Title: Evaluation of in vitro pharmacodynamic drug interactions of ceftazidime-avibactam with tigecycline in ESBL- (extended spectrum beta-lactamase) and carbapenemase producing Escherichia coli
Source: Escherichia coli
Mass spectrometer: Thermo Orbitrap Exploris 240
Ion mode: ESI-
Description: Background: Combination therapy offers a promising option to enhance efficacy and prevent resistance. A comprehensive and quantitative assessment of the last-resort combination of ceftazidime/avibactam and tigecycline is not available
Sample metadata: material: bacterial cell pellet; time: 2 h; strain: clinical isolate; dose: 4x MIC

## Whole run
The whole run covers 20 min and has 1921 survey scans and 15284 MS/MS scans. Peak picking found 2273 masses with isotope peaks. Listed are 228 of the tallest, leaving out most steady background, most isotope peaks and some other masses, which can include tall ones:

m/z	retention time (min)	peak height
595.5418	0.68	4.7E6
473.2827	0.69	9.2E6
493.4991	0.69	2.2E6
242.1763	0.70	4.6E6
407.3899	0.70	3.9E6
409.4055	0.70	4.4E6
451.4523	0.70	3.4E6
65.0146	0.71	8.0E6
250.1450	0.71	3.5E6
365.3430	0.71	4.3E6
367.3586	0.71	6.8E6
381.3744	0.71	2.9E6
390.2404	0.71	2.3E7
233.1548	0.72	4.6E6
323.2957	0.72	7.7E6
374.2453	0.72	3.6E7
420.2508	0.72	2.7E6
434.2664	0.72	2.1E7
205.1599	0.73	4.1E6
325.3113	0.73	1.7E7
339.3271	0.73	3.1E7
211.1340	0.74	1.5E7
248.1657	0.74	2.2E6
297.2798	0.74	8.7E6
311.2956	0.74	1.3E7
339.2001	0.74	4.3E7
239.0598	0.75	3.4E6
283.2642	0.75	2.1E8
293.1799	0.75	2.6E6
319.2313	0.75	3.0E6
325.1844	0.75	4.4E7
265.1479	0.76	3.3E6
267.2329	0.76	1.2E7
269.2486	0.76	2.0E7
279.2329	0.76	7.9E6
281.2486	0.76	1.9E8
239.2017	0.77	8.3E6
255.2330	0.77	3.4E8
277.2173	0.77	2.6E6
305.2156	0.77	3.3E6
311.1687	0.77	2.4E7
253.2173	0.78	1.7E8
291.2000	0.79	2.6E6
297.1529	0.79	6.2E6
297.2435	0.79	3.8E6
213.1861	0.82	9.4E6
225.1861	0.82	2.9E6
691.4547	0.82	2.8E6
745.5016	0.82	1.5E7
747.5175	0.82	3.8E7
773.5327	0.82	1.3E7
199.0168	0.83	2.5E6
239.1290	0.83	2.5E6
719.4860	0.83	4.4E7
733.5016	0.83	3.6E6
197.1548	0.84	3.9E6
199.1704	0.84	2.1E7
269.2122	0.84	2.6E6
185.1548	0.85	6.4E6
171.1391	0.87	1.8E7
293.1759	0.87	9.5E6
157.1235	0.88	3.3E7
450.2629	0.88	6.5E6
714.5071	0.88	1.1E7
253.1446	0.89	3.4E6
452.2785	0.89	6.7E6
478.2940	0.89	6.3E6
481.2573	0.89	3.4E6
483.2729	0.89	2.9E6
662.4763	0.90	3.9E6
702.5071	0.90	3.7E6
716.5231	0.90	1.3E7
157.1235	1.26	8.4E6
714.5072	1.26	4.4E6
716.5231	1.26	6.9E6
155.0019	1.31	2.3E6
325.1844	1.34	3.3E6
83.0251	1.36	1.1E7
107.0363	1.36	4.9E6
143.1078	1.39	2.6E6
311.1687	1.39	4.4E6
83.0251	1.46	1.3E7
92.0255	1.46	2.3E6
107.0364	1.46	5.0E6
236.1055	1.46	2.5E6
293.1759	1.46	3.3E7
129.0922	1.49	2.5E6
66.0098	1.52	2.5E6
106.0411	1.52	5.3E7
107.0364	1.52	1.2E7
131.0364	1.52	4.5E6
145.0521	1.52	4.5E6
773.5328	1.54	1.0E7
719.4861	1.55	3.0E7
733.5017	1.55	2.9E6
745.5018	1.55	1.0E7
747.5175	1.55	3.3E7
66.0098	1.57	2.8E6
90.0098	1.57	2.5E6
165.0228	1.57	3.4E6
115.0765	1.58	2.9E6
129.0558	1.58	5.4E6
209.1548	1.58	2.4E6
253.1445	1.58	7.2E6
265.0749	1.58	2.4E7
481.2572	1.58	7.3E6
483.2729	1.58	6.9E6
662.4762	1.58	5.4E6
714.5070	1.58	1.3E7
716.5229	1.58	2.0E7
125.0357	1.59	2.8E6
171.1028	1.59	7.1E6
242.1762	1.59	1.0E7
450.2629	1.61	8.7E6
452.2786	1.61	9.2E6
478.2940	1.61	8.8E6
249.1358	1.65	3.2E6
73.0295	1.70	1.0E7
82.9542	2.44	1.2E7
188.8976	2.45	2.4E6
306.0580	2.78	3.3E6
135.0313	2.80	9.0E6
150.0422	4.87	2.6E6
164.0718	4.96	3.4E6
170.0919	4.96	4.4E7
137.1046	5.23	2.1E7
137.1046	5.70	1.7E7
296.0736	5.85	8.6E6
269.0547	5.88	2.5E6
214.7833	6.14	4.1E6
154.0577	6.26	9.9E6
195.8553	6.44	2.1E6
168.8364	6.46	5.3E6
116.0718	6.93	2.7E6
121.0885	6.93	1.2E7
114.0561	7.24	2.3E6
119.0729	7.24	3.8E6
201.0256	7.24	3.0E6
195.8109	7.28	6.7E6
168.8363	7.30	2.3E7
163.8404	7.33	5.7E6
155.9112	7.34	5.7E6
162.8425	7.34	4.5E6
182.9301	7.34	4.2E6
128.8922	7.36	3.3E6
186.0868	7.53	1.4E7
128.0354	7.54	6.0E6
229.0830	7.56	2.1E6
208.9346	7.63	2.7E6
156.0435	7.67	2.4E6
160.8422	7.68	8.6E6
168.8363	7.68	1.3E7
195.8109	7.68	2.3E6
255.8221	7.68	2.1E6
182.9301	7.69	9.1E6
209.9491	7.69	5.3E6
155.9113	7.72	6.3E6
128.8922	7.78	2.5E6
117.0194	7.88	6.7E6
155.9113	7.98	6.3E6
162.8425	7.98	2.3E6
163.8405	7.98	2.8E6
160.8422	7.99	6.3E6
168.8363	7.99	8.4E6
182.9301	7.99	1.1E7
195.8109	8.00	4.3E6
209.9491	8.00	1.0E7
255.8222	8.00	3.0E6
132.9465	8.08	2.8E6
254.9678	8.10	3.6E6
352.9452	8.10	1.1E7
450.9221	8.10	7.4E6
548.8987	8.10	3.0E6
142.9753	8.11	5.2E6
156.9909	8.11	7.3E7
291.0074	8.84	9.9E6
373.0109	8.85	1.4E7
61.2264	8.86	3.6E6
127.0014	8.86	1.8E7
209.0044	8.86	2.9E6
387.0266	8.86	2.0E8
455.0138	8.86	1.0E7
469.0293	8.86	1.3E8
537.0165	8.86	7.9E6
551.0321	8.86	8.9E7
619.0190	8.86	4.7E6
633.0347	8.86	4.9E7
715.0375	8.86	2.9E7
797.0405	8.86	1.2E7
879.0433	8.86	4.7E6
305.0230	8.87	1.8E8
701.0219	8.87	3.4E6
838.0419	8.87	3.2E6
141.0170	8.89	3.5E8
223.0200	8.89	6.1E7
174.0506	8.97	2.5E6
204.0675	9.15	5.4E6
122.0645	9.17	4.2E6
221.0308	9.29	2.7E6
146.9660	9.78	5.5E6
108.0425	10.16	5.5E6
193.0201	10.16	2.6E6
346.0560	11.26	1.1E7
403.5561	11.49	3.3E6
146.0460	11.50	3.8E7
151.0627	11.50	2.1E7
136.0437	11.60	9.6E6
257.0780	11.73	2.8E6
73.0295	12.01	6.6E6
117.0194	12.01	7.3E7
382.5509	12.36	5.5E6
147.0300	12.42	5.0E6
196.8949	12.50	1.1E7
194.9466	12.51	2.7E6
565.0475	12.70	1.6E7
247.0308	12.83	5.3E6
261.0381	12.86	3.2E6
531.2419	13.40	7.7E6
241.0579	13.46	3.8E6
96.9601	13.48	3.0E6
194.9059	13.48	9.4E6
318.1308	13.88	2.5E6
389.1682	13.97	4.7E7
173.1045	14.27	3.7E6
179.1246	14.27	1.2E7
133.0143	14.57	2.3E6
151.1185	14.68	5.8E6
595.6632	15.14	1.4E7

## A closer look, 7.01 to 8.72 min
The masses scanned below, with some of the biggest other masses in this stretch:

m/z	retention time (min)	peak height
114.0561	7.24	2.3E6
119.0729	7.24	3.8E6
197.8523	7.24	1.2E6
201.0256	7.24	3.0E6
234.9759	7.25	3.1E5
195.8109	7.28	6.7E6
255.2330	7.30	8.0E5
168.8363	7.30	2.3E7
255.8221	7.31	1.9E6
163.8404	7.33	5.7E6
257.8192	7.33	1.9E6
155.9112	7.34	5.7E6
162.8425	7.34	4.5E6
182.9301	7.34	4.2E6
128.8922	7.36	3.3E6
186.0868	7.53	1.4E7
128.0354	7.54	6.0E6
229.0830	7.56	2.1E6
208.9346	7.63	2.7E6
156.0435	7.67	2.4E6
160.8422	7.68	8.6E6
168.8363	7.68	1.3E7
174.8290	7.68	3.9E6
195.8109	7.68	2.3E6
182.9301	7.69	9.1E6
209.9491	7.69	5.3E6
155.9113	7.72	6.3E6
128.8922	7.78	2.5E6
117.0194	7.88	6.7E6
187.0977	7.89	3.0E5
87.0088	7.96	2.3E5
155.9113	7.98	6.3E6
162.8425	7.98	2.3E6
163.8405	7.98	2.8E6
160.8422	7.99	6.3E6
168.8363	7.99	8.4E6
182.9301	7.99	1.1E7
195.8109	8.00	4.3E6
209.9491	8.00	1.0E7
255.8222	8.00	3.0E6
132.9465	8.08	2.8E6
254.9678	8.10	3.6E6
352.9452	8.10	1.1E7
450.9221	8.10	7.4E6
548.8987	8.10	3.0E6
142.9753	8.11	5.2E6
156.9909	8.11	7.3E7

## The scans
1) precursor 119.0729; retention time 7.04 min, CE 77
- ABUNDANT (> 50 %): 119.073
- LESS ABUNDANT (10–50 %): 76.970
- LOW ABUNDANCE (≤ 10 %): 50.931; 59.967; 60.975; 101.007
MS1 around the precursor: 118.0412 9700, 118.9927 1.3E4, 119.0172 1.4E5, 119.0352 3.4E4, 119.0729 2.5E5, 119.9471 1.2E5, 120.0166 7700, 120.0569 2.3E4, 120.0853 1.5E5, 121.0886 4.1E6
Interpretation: Reads as inorganic or metal-containing ion. Estimated probability 0.80.

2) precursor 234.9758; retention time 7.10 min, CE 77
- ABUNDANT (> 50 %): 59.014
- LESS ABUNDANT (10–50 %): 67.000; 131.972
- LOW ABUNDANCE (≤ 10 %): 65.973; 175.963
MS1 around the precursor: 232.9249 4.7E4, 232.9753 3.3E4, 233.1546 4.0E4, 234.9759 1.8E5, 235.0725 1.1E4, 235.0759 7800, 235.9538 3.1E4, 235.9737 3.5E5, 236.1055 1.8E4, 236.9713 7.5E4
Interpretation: Reads as inorganic or metal-containing ion. This scan alone may not settle the call. Estimated probability 0.78.

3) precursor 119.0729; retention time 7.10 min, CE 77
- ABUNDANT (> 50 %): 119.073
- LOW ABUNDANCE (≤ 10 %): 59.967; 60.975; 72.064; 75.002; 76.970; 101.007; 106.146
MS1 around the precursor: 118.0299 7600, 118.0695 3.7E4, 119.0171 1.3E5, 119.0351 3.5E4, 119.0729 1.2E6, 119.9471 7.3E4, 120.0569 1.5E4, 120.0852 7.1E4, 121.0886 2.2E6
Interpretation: Reads as inorganic or metal-containing ion. This scan alone may not settle the call. Estimated probability 0.78.

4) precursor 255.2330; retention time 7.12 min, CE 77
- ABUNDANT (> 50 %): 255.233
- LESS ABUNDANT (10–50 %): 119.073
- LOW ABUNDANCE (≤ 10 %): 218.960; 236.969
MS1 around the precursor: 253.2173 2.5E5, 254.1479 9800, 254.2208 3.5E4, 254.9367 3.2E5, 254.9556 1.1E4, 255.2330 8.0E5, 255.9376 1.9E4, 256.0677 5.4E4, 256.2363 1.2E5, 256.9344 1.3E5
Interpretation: The ion is C16H31O2-.

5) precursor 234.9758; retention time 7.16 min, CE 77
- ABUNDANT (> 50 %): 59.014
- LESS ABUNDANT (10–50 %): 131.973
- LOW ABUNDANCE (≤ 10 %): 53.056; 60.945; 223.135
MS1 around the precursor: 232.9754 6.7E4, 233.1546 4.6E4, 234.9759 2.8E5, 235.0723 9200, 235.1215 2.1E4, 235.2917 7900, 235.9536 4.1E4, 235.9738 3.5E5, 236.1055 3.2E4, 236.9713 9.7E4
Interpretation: Reads as inorganic or metal-containing ion. This scan alone may not settle the call. Estimated probability 0.78.

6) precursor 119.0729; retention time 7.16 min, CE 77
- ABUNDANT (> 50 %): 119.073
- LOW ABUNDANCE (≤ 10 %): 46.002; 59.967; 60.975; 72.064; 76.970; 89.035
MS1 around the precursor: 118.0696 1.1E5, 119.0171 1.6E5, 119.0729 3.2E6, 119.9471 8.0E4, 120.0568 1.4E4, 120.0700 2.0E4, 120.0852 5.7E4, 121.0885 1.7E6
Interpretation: Reads as inorganic or metal-containing ion. This scan alone may not settle the call. Estimated probability 0.78.

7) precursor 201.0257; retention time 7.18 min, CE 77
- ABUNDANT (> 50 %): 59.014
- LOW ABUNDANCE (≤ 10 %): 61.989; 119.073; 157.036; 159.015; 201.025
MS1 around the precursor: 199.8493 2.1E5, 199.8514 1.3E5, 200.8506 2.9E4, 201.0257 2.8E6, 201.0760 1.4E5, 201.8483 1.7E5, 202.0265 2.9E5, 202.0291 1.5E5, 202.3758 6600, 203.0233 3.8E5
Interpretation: Ranked ion formulas (unconfirmed): C5H13O4S2- 0.13.

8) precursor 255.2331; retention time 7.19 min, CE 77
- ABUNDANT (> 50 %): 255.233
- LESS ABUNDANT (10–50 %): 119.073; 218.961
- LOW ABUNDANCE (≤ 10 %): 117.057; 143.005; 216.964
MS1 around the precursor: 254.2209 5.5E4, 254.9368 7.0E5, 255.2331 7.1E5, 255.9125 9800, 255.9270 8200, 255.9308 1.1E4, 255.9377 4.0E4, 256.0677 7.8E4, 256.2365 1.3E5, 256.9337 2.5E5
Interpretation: Ion formula probably C16H31O2-. The spectrum may be mixed.

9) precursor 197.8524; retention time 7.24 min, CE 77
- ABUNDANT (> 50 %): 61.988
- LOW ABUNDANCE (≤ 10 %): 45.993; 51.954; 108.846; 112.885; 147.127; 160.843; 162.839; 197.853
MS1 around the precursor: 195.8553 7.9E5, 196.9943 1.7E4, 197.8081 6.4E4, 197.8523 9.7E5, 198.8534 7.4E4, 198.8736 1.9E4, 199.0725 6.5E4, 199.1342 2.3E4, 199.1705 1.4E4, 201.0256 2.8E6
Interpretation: Reads as inorganic or metal-containing ion. Estimated probability 0.80.

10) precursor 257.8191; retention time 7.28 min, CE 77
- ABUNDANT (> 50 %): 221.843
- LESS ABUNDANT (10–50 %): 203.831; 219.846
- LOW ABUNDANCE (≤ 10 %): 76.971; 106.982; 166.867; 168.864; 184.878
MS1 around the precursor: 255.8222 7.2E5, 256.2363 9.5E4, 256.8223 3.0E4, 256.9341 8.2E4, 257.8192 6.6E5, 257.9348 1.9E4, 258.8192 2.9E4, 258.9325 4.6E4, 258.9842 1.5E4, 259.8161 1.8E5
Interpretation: Reads as inorganic or metal-containing ion. Estimated probability 0.80.

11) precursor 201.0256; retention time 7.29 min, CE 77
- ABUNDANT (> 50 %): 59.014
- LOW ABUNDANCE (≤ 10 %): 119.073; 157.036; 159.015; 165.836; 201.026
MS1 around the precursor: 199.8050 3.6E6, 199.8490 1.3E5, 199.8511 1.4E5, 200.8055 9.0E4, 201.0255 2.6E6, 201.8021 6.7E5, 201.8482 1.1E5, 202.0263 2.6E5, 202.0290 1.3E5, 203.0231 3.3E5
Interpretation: Ranked ion formulas (unconfirmed): C5H13O4S2- 0.13.

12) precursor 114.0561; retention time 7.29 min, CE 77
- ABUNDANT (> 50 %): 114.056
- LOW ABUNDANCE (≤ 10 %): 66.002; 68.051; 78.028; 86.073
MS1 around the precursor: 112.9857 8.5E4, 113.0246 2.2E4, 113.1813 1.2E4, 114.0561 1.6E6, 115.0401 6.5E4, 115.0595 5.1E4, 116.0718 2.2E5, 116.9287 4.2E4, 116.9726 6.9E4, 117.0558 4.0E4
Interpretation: The ion is C5H8NO2-.

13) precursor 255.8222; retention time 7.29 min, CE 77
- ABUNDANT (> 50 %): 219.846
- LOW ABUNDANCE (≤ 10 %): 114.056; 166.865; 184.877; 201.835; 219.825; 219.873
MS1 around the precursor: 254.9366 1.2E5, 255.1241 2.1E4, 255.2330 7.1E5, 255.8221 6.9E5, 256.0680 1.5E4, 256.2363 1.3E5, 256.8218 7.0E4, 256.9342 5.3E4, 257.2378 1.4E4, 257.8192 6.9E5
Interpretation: Reads as inorganic or metal-containing ion. Estimated probability 0.80.

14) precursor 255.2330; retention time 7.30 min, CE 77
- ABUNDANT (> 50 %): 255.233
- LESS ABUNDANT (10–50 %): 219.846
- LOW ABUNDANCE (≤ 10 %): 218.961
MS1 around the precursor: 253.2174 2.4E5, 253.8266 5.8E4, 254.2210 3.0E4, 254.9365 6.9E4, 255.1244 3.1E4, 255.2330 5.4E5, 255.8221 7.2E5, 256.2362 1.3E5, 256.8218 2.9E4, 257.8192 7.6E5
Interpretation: The ion is C16H31O2-. This scan alone may not settle the call.

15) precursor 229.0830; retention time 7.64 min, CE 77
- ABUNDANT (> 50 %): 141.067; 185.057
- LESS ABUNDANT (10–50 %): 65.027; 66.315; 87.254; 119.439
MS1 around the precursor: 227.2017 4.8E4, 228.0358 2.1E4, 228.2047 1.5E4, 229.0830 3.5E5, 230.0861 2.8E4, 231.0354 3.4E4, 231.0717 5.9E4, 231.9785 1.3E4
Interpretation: Likely formula C9H14N2O5 ([M-H]-, ion C9H13N2O5-). Estimated probability 0.85.
Candidates for C9H14N2O5 [M-H]-, with the chance of each:
0.09 CC(O)C(NC(=O)C1CCC(=O)N1)C(=O)O
0.03 CC(O)C1NC(=O)C(CCC(=O)O)NC1=O (in silico)
0.88 something else
Peak formulas, by exact mass:
m/z 65.027 C4H3N-•
m/z 141.067 C6H9N2O2- loss of C3H4O3
m/z 185.057 C7H9N2O4- loss of C2H4O

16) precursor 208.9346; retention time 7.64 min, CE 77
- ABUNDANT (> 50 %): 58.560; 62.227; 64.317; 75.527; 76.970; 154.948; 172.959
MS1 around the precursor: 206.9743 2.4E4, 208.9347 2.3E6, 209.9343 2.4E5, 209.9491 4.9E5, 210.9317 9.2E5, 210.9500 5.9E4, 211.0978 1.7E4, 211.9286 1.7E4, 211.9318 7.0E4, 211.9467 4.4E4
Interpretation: Reads as inorganic or metal-containing ion. This scan alone may not settle the call. Estimated probability 0.78.

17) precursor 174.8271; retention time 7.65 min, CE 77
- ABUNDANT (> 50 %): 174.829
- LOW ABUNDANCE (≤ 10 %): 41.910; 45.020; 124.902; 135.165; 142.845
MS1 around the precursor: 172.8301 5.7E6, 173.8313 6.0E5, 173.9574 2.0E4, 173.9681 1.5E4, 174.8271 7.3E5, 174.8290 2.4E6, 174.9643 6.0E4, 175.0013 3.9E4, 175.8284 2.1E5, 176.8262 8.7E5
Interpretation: Reads as inorganic or metal-containing ion. This scan alone may not settle the call. Estimated probability 0.78.

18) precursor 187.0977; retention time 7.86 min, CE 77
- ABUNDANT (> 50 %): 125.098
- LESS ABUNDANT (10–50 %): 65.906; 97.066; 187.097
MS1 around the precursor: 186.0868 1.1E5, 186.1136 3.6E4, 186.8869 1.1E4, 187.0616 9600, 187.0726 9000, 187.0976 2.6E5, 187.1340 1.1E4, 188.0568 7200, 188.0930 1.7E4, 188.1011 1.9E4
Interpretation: Likely formula C9H16O4 ([M-H]-, ion C9H15O4-). Estimated probability 0.92.
Candidates for C9H16O4 [M-H]-, with the chance of each:
0.48 Azelaic acid, O=C(O)CCCCCCCC(=O)O
0.03 2-propylhexanedioic acid, CCCC(CCCC(=O)O)C(=O)O
0.49 something else
Peak formulas, by exact mass:
m/z 97.066 C6H9O- loss of C3H6O3
m/z 125.098 C8H13O- loss of CH2O3
m/z 187.097 C9H15O4- precursor

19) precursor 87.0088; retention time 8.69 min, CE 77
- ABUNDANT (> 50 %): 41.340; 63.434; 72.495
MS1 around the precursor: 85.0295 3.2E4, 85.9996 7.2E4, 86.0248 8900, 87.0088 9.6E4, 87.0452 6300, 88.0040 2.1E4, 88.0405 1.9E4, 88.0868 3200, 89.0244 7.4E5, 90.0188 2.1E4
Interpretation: The ion is C3H3O3-. This scan alone may not settle the call. Much of the strong signal is not assigned to this ion.

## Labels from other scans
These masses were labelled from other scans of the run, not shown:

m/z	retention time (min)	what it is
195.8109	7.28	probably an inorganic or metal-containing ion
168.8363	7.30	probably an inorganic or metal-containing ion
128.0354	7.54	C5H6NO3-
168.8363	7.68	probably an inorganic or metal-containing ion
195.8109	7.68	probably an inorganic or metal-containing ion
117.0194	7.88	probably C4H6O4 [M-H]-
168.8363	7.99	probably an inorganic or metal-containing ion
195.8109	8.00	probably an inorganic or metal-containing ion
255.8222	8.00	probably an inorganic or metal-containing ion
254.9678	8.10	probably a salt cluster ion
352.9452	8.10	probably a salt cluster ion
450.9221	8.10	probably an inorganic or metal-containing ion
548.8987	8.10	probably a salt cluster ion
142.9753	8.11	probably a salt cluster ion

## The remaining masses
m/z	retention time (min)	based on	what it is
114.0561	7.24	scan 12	probably C5H8NO2-
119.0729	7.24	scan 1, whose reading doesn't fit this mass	unknown
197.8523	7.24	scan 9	probably an inorganic or metal-containing ion
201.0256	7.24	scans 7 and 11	unknown
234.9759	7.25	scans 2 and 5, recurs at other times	probably an inorganic or metal-containing ion (perhaps background, or a peak's tail)
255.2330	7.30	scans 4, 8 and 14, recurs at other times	probably C16H31O2- (perhaps background, or a peak's tail)
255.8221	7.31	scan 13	probably an inorganic or metal-containing ion
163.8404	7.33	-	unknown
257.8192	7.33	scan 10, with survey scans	probably an isotope peak of 255.8221
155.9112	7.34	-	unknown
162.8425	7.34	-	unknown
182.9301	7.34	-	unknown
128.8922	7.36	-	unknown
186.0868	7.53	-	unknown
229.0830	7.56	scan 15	probably C9H14N2O5 [M-H]-
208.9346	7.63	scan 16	probably an inorganic or metal-containing ion
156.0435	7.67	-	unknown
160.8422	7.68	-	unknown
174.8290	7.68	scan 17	probably an inorganic or metal-containing ion
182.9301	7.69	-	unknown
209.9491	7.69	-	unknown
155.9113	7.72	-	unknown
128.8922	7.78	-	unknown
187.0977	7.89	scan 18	probably C9H16O4 [M-H]-
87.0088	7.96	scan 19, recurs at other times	probably C3H3O3- (the spectrum may be mixed) (perhaps background, or a peak's tail)
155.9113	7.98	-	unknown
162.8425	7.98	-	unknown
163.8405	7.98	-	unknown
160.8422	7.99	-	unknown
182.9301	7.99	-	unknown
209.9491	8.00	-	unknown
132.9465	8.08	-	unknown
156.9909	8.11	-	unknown